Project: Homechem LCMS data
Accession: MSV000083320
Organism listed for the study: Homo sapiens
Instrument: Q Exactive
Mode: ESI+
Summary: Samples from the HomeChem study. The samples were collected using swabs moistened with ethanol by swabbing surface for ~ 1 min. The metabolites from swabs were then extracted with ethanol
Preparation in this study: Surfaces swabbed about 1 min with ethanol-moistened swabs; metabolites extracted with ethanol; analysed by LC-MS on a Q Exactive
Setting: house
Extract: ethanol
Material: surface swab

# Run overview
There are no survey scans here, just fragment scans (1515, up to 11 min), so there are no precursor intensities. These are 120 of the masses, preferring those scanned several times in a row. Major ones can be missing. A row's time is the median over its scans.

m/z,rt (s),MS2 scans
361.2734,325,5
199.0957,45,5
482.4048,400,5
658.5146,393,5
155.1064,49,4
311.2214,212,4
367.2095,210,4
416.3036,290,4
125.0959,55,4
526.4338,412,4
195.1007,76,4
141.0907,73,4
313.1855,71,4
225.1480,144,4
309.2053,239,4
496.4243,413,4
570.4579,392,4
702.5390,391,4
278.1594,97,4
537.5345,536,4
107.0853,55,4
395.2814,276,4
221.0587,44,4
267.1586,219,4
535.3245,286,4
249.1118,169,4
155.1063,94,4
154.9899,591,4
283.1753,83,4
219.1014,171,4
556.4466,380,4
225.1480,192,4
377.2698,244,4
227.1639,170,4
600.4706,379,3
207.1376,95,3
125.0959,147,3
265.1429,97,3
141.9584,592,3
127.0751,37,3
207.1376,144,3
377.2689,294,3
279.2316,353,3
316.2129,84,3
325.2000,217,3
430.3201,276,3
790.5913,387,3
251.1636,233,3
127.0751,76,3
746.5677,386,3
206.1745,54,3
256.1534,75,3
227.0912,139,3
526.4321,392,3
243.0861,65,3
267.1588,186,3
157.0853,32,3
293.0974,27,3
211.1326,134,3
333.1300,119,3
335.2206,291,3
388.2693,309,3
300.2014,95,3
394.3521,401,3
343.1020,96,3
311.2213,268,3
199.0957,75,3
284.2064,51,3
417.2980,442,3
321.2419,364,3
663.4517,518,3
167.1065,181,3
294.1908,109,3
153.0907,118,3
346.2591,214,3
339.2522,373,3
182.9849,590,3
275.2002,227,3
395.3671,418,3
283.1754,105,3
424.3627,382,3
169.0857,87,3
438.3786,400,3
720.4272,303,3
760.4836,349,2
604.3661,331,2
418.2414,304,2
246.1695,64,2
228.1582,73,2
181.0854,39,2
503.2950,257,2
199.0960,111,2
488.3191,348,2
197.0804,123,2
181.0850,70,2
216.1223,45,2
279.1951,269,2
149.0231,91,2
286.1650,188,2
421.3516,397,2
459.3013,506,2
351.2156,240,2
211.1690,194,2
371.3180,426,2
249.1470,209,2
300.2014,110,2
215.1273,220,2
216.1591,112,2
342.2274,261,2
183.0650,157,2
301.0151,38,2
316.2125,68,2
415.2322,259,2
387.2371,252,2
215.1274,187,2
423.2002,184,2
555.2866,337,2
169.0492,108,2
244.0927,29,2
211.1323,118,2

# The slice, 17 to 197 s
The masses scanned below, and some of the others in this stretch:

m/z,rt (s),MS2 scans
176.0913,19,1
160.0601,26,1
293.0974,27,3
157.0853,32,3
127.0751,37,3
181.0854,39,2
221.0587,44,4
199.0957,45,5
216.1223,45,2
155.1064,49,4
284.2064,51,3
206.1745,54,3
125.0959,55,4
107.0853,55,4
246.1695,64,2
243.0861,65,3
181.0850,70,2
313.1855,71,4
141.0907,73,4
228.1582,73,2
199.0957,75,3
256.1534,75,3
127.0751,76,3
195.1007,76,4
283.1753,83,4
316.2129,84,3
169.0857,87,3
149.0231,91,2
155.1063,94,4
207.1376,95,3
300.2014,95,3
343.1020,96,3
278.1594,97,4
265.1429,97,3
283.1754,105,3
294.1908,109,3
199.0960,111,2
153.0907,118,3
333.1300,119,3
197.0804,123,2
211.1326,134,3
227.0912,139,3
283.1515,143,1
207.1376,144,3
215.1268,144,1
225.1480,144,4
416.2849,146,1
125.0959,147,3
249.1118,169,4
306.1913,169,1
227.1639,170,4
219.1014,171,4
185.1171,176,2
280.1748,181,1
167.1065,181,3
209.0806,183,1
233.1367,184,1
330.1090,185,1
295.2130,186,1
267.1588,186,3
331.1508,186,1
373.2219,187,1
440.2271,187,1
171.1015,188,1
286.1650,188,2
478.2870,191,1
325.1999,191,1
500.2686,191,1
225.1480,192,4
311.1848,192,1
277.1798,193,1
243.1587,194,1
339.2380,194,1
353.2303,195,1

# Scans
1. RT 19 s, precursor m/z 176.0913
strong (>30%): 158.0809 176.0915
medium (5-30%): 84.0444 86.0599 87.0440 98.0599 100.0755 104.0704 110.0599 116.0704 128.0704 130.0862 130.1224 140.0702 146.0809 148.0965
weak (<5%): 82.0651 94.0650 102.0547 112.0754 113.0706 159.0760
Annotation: Ion formula probably C7H14NO4+.
Peak formulas, by exact mass:
- 82.0651 C5H8N+ (loss of C2H6O4)
- 84.0444 C4H6NO+ (loss of C3H8O3)
- 86.0599 C4H8NO+ (loss of C3H6O3)
- 87.0440 C4H7O2+ (loss of C3H7NO2)
- 94.0650 C6H8N+
- 98.0599 C5H8NO+ (loss of C2H6O3)
- 100.0755 C5H10NO+ (loss of C2H4O3)
- 102.0547 C4H8NO2+ (loss of C3H6O2)
- 104.0704 C4H10NO2+ (loss of C3H4O2)
- 110.0599 C6H8NO+
- 112.0754 C6H10NO+ (loss of CH2O2 + H2O)
- 116.0704 C5H10NO2+ (loss of C2H4O2)
- 128.0704 C6H10NO2+ (loss of CH4O2)
- 130.0862 C6H12NO2+ (loss of CH2O2)
- 140.0702 C7H10NO2+ (loss of 2 H2O)
- 146.0809 C6H12NO3+ (loss of CH2O)
- 148.0965 C6H14NO3+ (loss of CO)
- 158.0809 C7H12NO3+ (loss of H2O)
- 176.0915 precursor

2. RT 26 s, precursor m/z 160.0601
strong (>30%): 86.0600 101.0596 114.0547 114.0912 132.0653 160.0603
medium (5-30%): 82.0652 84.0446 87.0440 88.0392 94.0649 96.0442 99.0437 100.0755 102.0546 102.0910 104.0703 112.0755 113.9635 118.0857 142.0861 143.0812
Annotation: Ion formula C6H10NO4+; adduct and structure open.
Peak formulas, by exact mass:
- 82.0652 C5H8N+ (loss of CH2O4)
- 84.0446 C4H6NO+ (loss of C2H4O3)
- 86.0600 C4H8NO+ (loss of C2H2O3)
- 87.0440 C4H7O2+ (loss of C2H3NO2)
- 88.0392 C3H6NO2+ (loss of C3H4O2)
- 96.0442 C5H6NO+ (loss of CH2O2 + H2O)
- 99.0437 C5H7O2+ (loss of CH3NO2)
- 101.0596 C5H9O2+ (loss of CHNO2)
- 102.0546 C4H8NO2+ (loss of C2H2O2)
- 104.0703 C4H10NO2+ (loss of C2O2)
- 114.0547 C5H8NO2+ (loss of CH2O2)
- 132.0653 C5H10NO3+ (loss of CO)
- 160.0603 precursor

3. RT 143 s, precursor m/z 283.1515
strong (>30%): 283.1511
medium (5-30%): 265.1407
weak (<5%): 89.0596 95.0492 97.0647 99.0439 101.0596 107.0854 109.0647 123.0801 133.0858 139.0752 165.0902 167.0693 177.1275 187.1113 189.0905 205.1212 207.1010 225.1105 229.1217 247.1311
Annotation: Likely formula C13H24O5 ([M+Na]+, ion C13H24NaO5+).
Peak formulas, by exact mass:
- 89.0596 C4H9O2+ (loss of C9H15NaO3)
- 95.0492 C6H7O+
- 99.0439 C5H7O2+ (loss of C8H17NaO3)
- 109.0647 C7H9O+
- 133.0858 C6H13O3+ (loss of C7H11NaO2)
- 265.1407 C13H22NaO4+ (loss of H2O)
- 283.1511 precursor

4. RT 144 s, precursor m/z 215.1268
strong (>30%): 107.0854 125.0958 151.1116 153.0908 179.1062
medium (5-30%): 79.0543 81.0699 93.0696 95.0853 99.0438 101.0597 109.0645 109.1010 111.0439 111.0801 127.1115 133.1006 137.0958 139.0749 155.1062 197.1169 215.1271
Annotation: Likely formula C11H18O4 ([M+H]+, ion C11H19O4+).
Structure candidates for C11H18O4 [M+H]+, most likely first:
- Cladosporitide A, CCC1CCC2OC3CC(O)C2(O)C1O3 (0.09)
- Citreoviral, CC(C=O)=CC1(C)OC(C)C(C)(O)C1O (0.03)
- none of these (0.88)
Peak formulas, by exact mass:
- 79.0543 C6H7+ (loss of C5H12O4)
- 81.0699 C6H9+ (loss of C5H10O4)
- 93.0696 C7H9+ (loss of C4H10O4)
- 95.0853 C7H11+ (loss of C4H8O4)
- 99.0438 C5H7O2+ (loss of C6H12O2)
- 101.0597 C5H9O2+ (loss of C6H10O2)
- 107.0854 C8H11+ (loss of C3H8O4)
- 109.0645 C7H9O+ (loss of C4H10O3)
- 109.1010 C8H13+ (loss of C3H6O4)
- 111.0439 C6H7O2+ (loss of C5H12O2)
- 111.0801 C7H11O+ (loss of C4H8O3)
- 127.1115 C8H15O+ (loss of C3H4O3)
- 133.1006 C10H13+
- 137.0958 C9H13O+ (loss of C2H6O3)
- 139.0749 C8H11O2+ (loss of C3H8O2)
- 151.1116 C10H15O+ (loss of CH2O2 + H2O)
- 153.0908 C9H13O2+ (loss of C2H6O2)
- 155.1062 C9H15O2+ (loss of C2H4O2)
- 179.1062 C11H15O2+ (loss of 2 H2O)
- 197.1169 C11H17O3+ (loss of H2O)
- 215.1271 precursor

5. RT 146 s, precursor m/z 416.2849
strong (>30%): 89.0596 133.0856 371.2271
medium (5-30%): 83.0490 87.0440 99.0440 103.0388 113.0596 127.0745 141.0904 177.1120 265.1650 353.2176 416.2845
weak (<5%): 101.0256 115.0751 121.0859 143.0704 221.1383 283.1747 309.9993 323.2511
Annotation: Likely formula C18H38O9 ([M+NH4]+, ion C18H42NO9+). Class: Organooxygen compounds.
Structure candidates for C18H38O9 [M+NH4]+, most likely first:
- 3,6,9,12,15,18,21,24-octaoxahexacosan-1-ol, CCOCCOCCOCCOCCOCCOCCOCCOCCO (0.41)
- none of these (0.59)
Peak formulas, by exact mass:
- 83.0490 C5H7O+
- 87.0440 C4H7O2+
- 89.0596 C4H9O2+
- 99.0440 C5H7O2+
- 103.0388 C4H7O3+
- 113.0596 C6H9O2+
- 127.0745 C7H11O2+
- 133.0856 C6H13O3+
- 141.0904 C8H13O2+
- 177.1120 C8H17O4+
- 283.1747 C12H27O7+ (loss of C6H15NO2)
- 353.2176 C16H33O8+
- 371.2271 C16H35O9+ (loss of C2H7N)
- 416.2845 precursor

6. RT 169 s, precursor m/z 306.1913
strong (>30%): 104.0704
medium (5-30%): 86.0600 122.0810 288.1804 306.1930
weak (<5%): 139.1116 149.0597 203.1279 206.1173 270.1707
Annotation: Likely formula C14H27NO6 ([M+H]+, ion C14H28NO6+). Class: Fatty Acyls.
Structure candidates for C14H27NO6 [M+H]+, most likely first:
- 10-[bis(2-hydroxyethyl)amino]oxy-10-oxodecanoic acid, O=C(O)CCCCCCCCC(=O)ON(CCO)CCO (0.13)
- O=C(O)CCCCCCCCC(=O)NC(CO)(CO)CO (in silico) (0.10)
- none of these (0.77)
Peak formulas, by exact mass:
- 86.0600 C4H8NO+
- 104.0704 C4H10NO2+
- 122.0810 C4H12NO3+ (loss of C10H16O3)
- 149.0597 C9H9O2+
- 288.1804 C14H26NO5+ (loss of H2O)
- 306.1930 precursor

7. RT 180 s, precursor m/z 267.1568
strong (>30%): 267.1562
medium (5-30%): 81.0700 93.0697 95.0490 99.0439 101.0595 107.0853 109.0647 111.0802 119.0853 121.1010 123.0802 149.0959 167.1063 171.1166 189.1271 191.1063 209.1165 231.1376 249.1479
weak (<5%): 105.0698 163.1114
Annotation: Ion formula probably C13H24NaO4+. This spectrum alone may not be enough to confirm it.
Structure candidates for C13H24O4 [M+Na]+, most likely first:
- Brassylic acid, O=C(O)CCCCCCCCCCCC(=O)O (0.23)
- CC(C)C(O)C1(C)CCC(C(=O)O)C(C)(C)O1 (0.03)
- none of these (0.74)
Peak formulas, by exact mass:
- 81.0700 C6H9+ (loss of C7H15NaO4)
- 93.0697 C7H9+
- 95.0490 C6H7O+
- 99.0439 C5H7O2+ (loss of C8H17NaO2)
- 101.0595 C5H9O2+ (loss of C8H15NaO2)
- 105.0698 C8H9+
- 107.0853 C8H11+
- 109.0647 C7H9O+
- 111.0802 C7H11O+ (loss of C6H13NaO3)
- 119.0853 C9H11+
- 121.1010 C9H13+
- 123.0802 C8H11O+
- 149.0959 C10H13O+
- 163.1114 C11H15O+
- 167.1063 C10H15O2+
- 171.1166 C13H15+
- 189.1271 C13H17O+
- 267.1562 precursor

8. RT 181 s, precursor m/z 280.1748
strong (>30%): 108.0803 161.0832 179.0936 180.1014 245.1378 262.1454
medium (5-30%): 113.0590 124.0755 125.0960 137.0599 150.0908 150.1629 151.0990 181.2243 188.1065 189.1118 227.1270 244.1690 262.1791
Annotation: Ion formula probably C12H26NO6+.
Peak formulas, by exact mass:
- 113.0590 C6H9O2+
- 137.0599 C8H9O2+
- 150.0908 C9H12NO+
- 151.0990 C9H13NO+•
- 161.0832 C10H11NO+•
- 179.0936 C10H13NO2+•
- 180.1014 C10H14NO2+
- 189.1118 C9H17O4+ (loss of C3H9NO2)
- 227.1270 C12H19O4+ (loss of 2 H2O + NH3)
- 245.1378 C12H21O5+ (loss of H2O + NH3)

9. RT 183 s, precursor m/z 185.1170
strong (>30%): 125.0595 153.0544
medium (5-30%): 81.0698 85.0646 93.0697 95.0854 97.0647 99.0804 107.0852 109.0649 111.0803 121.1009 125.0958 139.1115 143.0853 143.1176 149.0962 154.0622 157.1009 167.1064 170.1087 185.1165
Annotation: Likely formula C10H16O3 ([M+H]+, ion C10H17O3+).
Peak formulas, by exact mass:
- 81.0698 C6H9+ (loss of C4H8O3)
- 85.0646 C5H9O+ (loss of C5H8O2)
- 93.0697 C7H9+ (loss of C3H8O3)
- 95.0854 C7H11+ (loss of C3H6O3)
- 97.0647 C6H9O+ (loss of C4H8O2)
- 99.0804 C6H11O+ (loss of C4H6O2)
- 107.0852 C8H11+ (loss of C2H6O3)
- 109.0649 C7H9O+ (loss of C3H8O2)
- 111.0803 C7H11O+ (loss of C3H6O2)
- 121.1009 C9H13+ (loss of CH2O2 + H2O)
- 125.0595 C7H9O2+ (loss of C3H8O)
- 139.1115 C9H15O+ (loss of CH2O2)
- 149.0962 C10H13O+ (loss of 2 H2O)
- 167.1064 C10H15O2+ (loss of H2O)
- 185.1165 precursor

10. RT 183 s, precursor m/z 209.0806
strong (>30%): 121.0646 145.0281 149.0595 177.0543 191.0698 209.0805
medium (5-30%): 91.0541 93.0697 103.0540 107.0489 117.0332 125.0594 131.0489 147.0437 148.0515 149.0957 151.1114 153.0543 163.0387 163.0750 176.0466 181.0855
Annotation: Tentatively Sinapaldehyde, COc1cc(C=CC=O)cc(OC)c1O (C11H12O4, [M+H]+).
Structure candidates for C11H12O4 [M+H]+, most likely first:
- Sinapaldehyde, COc1cc(C=CC=O)cc(OC)c1O (0.64)
- 6,8-dimethoxy-2H-chromen-7-ol, COc1cc2c(c(OC)c1O)OCC=C2 (0.05)
- C=CCC1=CC(=O)C(OC)=C(OC)C1=O (in silico) (0.03)
- none of these (0.28)
Peak formulas, by exact mass:
- 91.0541 C7H7+ (loss of C4H6O4)
- 93.0697 C7H9+ (loss of C4H4O4)
- 103.0540 C8H7+ (loss of C3H6O4)
- 107.0489 C7H7O+ (loss of C4H6O3)
- 117.0332 C8H5O+ (loss of C3H8O3)
- 121.0646 C8H9O+ (loss of C3H4O3)
- 125.0594 C7H9O2+ (loss of C4H4O2)
- 131.0489 C9H7O+ (loss of C2H6O3)
- 145.0281 C9H5O2+
- 147.0437 C9H7O2+ (loss of C2H6O2)
- 149.0595 C9H9O2+ (loss of C2H4O2)
- 153.0543 C8H9O3+ (loss of C3H4O)
- 163.0387 C9H7O3+ (loss of C2H6O)
- 163.0750 C10H11O2+ (loss of CH2O2)
- 177.0543 C10H9O3+ (loss of CH4O)
- 181.0855 C10H13O3+ (loss of CO)
- 191.0698 C11H11O3+ (loss of H2O)
- 209.0805 precursor

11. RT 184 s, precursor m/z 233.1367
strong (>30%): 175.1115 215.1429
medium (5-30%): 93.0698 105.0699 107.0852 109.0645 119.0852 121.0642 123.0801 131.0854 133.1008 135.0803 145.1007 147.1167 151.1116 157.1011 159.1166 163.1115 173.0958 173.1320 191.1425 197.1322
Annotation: By mass alone: 173.1320 C13H17+, 159.1166 C12H15+, 157.1011 C12H13+, 147.1167 C11H15+, 145.1007 C11H13+, 133.1008 C10H13+, 131.0854 C10H11+, 119.0852 C9H11+, 107.0852 C8H11+, 105.0699 C8H9+, 93.0698 C7H9+.

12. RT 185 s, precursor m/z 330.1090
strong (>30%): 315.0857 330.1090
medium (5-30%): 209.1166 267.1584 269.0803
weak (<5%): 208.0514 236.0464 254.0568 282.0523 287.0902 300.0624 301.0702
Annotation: Likely metal adduct ion.

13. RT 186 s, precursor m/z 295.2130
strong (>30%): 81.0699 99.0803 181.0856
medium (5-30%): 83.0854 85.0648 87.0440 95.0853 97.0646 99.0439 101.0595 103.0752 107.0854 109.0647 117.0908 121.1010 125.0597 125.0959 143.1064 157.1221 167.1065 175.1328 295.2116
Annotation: By mass alone: 121.1010 C9H13+, 117.0908 C6H13O2+, 107.0854 C8H11+, 103.0752 C5H11O2+, 95.0853 C7H11+, 87.0440 C4H7O2+, 85.0648 C5H9O+, 83.0854 C6H11+, 81.0699 C6H9+.

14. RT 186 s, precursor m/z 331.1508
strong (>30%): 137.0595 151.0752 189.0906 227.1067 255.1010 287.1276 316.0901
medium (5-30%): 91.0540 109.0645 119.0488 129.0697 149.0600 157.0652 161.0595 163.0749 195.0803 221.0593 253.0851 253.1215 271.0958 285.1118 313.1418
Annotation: Ion formula probably C17H24NaO5+. This ion alone may not settle the call.
Peak formulas, by exact mass:
- 91.0540 C7H7+
- 109.0645 C7H9O+
- 119.0488 C8H7O+
- 129.0697 C10H9+
- 137.0595 C8H9O2+ (loss of C9H15NaO3)
- 149.0600 C9H9O2+ (loss of C8H15NaO3)
- 151.0752 C9H11O2+ (loss of C8H13NaO3)
- 157.0652 C11H9O+
- 161.0595 C10H9O2+ (loss of C7H15NaO3)
- 163.0749 C10H11O2+ (loss of C7H13NaO3)
- 189.0906 C12H13O2+ (loss of C5H11NaO3)
- 195.0803 C14H11O+
- 227.1067 C15H15O2+
- 253.1215 C17H17O2+
- 313.1418 C17H22NaO4+ (loss of H2O)

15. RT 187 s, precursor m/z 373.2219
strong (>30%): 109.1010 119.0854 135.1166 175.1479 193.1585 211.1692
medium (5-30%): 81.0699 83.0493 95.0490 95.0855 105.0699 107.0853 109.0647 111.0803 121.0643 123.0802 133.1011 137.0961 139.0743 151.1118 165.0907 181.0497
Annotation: Likely formula C19H32O7 ([M+H]+, ion C19H33O7+). Class: Fatty Acyls.
Structure candidates for C19H32O7 [M+H]+, most likely first:
- CC1=CC(=O)CC(C)(C)C1CCC(C)OC1OC(CO)C(O)C(O)C1O (0.12)
- none of these (0.88)
Peak formulas, by exact mass:
- 81.0699 C6H9+
- 83.0493 C5H7O+
- 95.0490 C6H7O+
- 95.0855 C7H11+
- 105.0699 C8H9+
- 107.0853 C8H11+
- 109.0647 C7H9O+
- 109.1010 C8H13+
- 111.0803 C7H11O+
- 119.0854 C9H11+
- 121.0643 C8H9O+
- 123.0802 C8H11O+
- 133.1011 C10H13+
- 135.1166 C10H15+
- 137.0961 C9H13O+
- 139.0743 C8H11O2+
- 151.1118 C10H15O+
- 165.0907 C10H13O2+
- 175.1479 C13H19+ (loss of C6H14O7)
- 181.0497 C9H9O4+
- 193.1585 C13H21O+ (loss of C6H12O6)
- 211.1692 C13H23O2+ (loss of C6H10O5)

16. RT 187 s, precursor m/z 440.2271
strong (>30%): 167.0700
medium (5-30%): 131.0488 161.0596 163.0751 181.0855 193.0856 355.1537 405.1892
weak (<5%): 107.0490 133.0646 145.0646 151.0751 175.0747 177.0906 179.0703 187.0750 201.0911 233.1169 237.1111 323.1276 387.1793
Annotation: Tentatively 5,5'-Dimethoxysecoisolariciresinol, COc1cc(CC(CO)C(CO)Cc2cc(OC)c(O)c(OC)c2)cc(OC)c1O (C22H30O8, [M+NH4]+). Class: Dibenzylbutane lignans.
Structure candidates for C22H30O8 [M+NH4]+, most likely first:
- 5,5'-Dimethoxysecoisolariciresinol, COc1cc(CC(CO)C(CO)Cc2cc(OC)c(O)c(OC)c2)cc(OC)c1O (0.54)
- none of these (0.46)
Peak formulas, by exact mass:
- 107.0490 C7H7O+
- 131.0488 C9H7O+
- 161.0596 C10H9O2+
- 163.0751 C10H11O2+
- 167.0700 C9H11O3+
- 181.0855 C10H13O3+
- 193.0856 C11H13O3+
- 233.1169 C14H17O3+
- 355.1537 C21H23O5+
- 387.1793 C22H27O6+ (loss of 2 H2O + NH3)
- 405.1892 C22H29O7+ (loss of H2O + NH3)

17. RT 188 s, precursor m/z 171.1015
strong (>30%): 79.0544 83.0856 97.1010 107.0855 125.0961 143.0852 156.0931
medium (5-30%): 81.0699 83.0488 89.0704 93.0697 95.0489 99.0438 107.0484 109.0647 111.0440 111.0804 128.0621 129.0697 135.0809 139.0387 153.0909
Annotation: Likely formula C9H14O3 ([M+H]+, ion C9H15O3+).
Peak formulas, by exact mass:
- 79.0544 C6H7+ (loss of C3H8O3)
- 81.0699 C6H9+ (loss of C3H6O3)
- 83.0488 C5H7O+ (loss of C4H8O2)
- 83.0856 C6H11+ (loss of C3H4O3)
- 93.0697 C7H9+ (loss of C2H6O3)
- 95.0489 C6H7O+ (loss of C3H8O2)
- 97.1010 C7H13+ (loss of C2H2O3)
- 99.0438 C5H7O2+ (loss of C4H8O)
- 107.0484 C7H7O+
- 107.0855 C8H11+ (loss of CH2O2 + H2O)
- 109.0647 C7H9O+ (loss of C2H6O2)
- 111.0440 C6H7O2+ (loss of C3H8O)
- 111.0804 C7H11O+ (loss of C2H4O2)
- 135.0809 C9H11O+ (loss of 2 H2O)
- 153.0909 C9H13O2+ (loss of H2O)

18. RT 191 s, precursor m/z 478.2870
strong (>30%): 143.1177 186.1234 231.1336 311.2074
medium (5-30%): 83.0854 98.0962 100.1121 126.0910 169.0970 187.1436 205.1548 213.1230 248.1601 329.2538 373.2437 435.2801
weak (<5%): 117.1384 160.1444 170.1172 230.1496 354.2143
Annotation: Likely formula C20H39N5O8 ([M+H]+, ion C20H40N5O8+).
Peak formulas, by exact mass:
- 83.0854 C6H11+
- 98.0962 C6H12N+
- 100.1121 C6H14N+
- 117.1384 C6H17N2+
- 126.0910 C7H12NO+
- 143.1177 C7H15N2O+
- 169.0970 C8H13N2O2+
- 186.1234 C8H16N3O2+
- 187.1436 C9H19N2O2+
- 205.1548 C9H21N2O3+
- 213.1230 C10H17N2O3+
- 231.1336 C10H19N2O4+
- 248.1601 C10H22N3O4+
- 311.2074 C15H27N4O3+ (loss of C5H13NO5)
- 329.2538 C16H33N4O3+ (loss of C4H7NO5)
- 373.2437 C17H33N4O5+ (loss of C3H7NO3)
- 435.2801 C19H39N4O7+ (loss of HNCO)

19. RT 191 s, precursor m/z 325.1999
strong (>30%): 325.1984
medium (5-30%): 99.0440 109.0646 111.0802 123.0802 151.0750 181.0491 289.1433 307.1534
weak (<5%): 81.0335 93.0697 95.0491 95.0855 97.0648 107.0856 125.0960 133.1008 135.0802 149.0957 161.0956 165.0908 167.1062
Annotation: Formula candidates: C18H29O5+, score 0.89. Assuming C18H29O5+: fragment formulas: 181.0491 C9H9O4+, 167.1062 C10H15O2+, 165.0908 C10H13O2+, 161.0956 C11H13O+, 151.0750 C9H11O2+, 149.0957 C10H13O+, 135.0802 C9H11O+, 133.1008 C10H13+, 123.0802 C8H11O+, 111.0802 C7H11O+, 109.0646 C7H9O+, 107.0856 C8H11+, 99.0440 C5H7O2+, 97.0648 C6H9O+, 95.0855 C7H11+, 95.0491 C6H7O+, 93.0697 C7H9+, 81.0335 C5H5O+.

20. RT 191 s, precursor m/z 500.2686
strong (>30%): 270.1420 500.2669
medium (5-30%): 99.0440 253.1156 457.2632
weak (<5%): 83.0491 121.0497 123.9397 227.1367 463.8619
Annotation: Elutes with scan 18, and the two masses fit one molecule, C20H39N5O8, as [M+H]+ there and [M+Na]+ here. So this ion is probably C20H39N5NaO8+.
Peak formulas, by exact mass:
- 99.0440 C5H7O2+
- 227.1367 C9H20N2NaO3+
- 253.1156 C10H18N2NaO4+
- 270.1420 C10H21N3NaO4+
- 457.2632 C19H38N4NaO7+ (loss of HNCO)
- 500.2669 precursor

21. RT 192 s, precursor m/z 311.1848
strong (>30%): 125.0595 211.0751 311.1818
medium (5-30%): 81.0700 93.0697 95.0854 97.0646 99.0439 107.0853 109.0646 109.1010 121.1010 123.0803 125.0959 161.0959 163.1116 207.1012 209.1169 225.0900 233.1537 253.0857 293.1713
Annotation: Reads as calcium adduct ion (CaC11H31N2O5+).

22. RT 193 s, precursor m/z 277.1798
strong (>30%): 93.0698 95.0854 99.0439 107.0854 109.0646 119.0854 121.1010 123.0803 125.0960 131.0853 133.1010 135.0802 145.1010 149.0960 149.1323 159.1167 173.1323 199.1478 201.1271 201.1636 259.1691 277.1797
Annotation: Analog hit: Dihydroartemisinin | CC1CCC2C(C)C(O)OC3OC4(C)CCC1C32OO4 | [M+H-2H2O]+ | delta +28.0313 | +C2H4. That gives C17H25O3+. Treat the relationship as a lead only.
Peak formulas, by exact mass:
- 93.0698 C7H9+ (loss of C10H16O3)
- 95.0854 C7H11+ (loss of C10H14O3)
- 107.0854 C8H11+ (loss of C9H14O3)
- 109.0646 C7H9O+ (loss of C10H16O2)
- 119.0854 C9H11+ (loss of C8H14O3)
- 121.1010 C9H13+ (loss of C8H12O3)
- 123.0803 C8H11O+ (loss of C9H14O2)
- 131.0853 C10H11+ (loss of C7H14O3)
- 133.1010 C10H13+ (loss of C7H12O3)
- 135.0802 C9H11O+ (loss of C8H14O2)
- 145.1010 C11H13+ (loss of C6H12O3)
- 149.0960 C10H13O+ (loss of C7H12O2)
- 149.1323 C11H17+ (loss of C6H8O3)
- 159.1167 C12H15+ (loss of C5H10O3)
- 173.1323 C13H17+ (loss of C4H8O3)
- 199.1478 C15H19+ (loss of C2H6O3)
- 201.1271 C14H17O+ (loss of C3H8O2)
- 259.1691 C17H23O2+ (loss of H2O)
- 277.1797 precursor

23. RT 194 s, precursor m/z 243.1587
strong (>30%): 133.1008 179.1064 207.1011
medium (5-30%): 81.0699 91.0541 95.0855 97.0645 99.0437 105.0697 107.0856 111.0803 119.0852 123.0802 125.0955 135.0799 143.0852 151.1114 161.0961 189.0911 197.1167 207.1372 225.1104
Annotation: Likely formula C13H22O4 ([M+H]+, ion C13H23O4+).
Peak formulas, by exact mass:
- 81.0699 C6H9+ (loss of C7H14O4)
- 91.0541 C7H7+
- 95.0855 C7H11+ (loss of C6H12O4)
- 97.0645 C6H9O+ (loss of C7H14O3)
- 99.0437 C5H7O2+ (loss of C8H16O2)
- 105.0697 C8H9+
- 107.0856 C8H11+ (loss of C5H12O4)
- 111.0803 C7H11O+ (loss of C6H12O3)
- 119.0852 C9H11+
- 123.0802 C8H11O+ (loss of C5H12O3)
- 133.1008 C10H13+
- 143.0852 C11H11+
- 151.1114 C10H15O+ (loss of C3H8O3)
- 161.0961 C11H13O+
- 179.1064 C11H15O2+
- 197.1167 C11H17O3+ (loss of C2H6O)
- 207.1372 C13H19O2+ (loss of 2 H2O)

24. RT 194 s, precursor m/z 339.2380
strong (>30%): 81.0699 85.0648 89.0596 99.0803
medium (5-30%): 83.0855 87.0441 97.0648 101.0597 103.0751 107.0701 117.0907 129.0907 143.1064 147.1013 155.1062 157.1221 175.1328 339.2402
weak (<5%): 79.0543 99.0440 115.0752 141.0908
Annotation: Likely formula C16H34O7 ([M+H]+, ion C16H35O7+). This scan alone may not settle the call.
Peak formulas, by exact mass:
- 79.0543 C6H7+
- 81.0699 C6H9+
- 83.0855 C6H11+
- 85.0648 C5H9O+
- 87.0441 C4H7O2+
- 89.0596 C4H9O2+
- 97.0648 C6H9O+
- 99.0440 C5H7O2+
- 99.0803 C6H11O+
- 101.0597 C5H9O2+
- 103.0751 C5H11O2+
- 107.0701 C4H11O3+
- 115.0752 C6H11O2+
- 117.0907 C6H13O2+
- 129.0907 C7H13O2+
- 141.0908 C8H13O2+
- 143.1064 C8H15O2+
- 147.1013 C7H15O3+ (loss of C9H20O4)
- 155.1062 C9H15O2+
- 157.1221 C9H17O2+
- 175.1328 C9H19O3+ (loss of C7H16O4)
- 339.2402 precursor

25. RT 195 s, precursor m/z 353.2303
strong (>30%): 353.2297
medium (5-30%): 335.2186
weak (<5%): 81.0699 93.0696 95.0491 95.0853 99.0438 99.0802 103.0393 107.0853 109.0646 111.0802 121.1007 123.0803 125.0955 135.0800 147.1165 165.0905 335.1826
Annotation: Tentatively the lipid FA 18:1;O3 (C18H34O5, [M+Na]+).
Peak formulas, by exact mass:
- 81.0699 C6H9+
- 93.0696 C7H9+
- 95.0491 C6H7O+
- 95.0853 C7H11+
- 99.0438 C5H7O2+
- 99.0802 C6H11O+
- 103.0393 C4H7O3+
- 107.0853 C8H11+
- 109.0646 C7H9O+
- 111.0802 C7H11O+
- 121.1007 C9H13+
- 123.0803 C8H11O+
- 135.0800 C9H11O+
- 147.1165 C11H15+
- 165.0905 C10H13O2+
- 335.2186 C18H32NaO4+ (loss of H2O)
- 353.2297 precursor

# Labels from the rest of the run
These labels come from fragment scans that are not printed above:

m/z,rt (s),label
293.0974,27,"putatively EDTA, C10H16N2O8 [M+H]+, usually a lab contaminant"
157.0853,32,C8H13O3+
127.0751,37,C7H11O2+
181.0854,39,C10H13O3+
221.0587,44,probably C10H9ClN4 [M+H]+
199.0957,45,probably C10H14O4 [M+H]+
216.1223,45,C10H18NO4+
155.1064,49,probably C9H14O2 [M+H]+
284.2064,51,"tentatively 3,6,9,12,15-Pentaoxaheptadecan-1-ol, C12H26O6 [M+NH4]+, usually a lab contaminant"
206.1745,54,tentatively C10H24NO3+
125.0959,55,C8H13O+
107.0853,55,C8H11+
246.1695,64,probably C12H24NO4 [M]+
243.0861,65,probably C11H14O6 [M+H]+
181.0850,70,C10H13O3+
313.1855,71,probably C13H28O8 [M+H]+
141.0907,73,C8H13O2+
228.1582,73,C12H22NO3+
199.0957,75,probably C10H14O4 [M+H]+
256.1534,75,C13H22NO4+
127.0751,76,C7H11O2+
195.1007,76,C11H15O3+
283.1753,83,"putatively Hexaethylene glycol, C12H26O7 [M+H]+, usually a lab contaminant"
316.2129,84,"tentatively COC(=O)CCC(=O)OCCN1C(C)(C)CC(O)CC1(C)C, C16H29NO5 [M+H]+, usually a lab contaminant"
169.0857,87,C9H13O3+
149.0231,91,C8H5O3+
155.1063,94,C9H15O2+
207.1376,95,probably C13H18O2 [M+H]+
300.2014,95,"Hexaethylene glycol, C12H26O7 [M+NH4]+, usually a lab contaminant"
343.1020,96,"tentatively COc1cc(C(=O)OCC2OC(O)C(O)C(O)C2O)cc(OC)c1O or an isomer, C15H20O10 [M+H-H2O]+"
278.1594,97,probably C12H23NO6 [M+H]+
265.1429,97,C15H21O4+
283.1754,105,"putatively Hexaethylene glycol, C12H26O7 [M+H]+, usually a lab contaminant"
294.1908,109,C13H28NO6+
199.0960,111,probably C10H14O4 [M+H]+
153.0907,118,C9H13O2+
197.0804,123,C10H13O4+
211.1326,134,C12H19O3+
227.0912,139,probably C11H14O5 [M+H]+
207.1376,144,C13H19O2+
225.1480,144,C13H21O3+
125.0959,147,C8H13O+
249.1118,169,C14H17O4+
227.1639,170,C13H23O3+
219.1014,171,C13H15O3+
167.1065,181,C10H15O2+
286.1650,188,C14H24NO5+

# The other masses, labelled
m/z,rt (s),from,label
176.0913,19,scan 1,tentatively C7H14NO4+
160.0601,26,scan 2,C6H10NO4+
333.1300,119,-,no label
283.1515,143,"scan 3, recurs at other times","probably C13H24O5 [M+Na]+ (perhaps background, or a peak's tail)"
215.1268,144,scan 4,probably C11H18O4 [M+H]+
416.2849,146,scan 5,probably C18H38O9 [M+NH4]+
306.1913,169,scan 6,probably C14H27NO6 [M+H]+
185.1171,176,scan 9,probably C10H16O3 [M+H]+
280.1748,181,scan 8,tentatively C12H26NO6+
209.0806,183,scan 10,"tentatively Sinapaldehyde, C11H12O4 [M+H]+"
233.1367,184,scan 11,no label
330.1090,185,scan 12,probably a metal adduct ion
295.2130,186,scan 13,no label
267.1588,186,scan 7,tentatively C13H24NaO4+
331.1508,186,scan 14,tentatively C17H24NaO5+
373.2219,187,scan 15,probably C19H32O7 [M+H]+
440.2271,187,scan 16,"tentatively 5,5'-Dimethoxysecoisolariciresinol, C22H30O8 [M+NH4]+"
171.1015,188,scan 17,probably C9H14O3 [M+H]+
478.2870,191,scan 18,probably C20H39N5O8 [M+H]+
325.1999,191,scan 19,no label
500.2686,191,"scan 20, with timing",probably [M+Na]+ of the molecule that gives 478.2870 (C20H39N5O8)
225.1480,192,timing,probably [M+H-H2O]+ of the molecule that gives 243.1587 (C13H22O4)
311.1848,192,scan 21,probably a calcium adduct ion
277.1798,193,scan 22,C17H25O3+
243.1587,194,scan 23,probably C13H22O4 [M+H]+
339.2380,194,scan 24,probably C16H34O7 [M+H]+
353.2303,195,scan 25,"tentatively FA 18:1;O3, C18H34O5 [M+Na]+"

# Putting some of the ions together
- At 191 s, 2 masses probably come from one molecule, C20H39N5O8: 478.2870 [M+H]+ and 500.2686 [M+Na]+.
- At 194 s, 2 masses probably come from one molecule, C13H22O4: 243.1587 [M+H]+ and 225.1480 [M+H-H2O]+.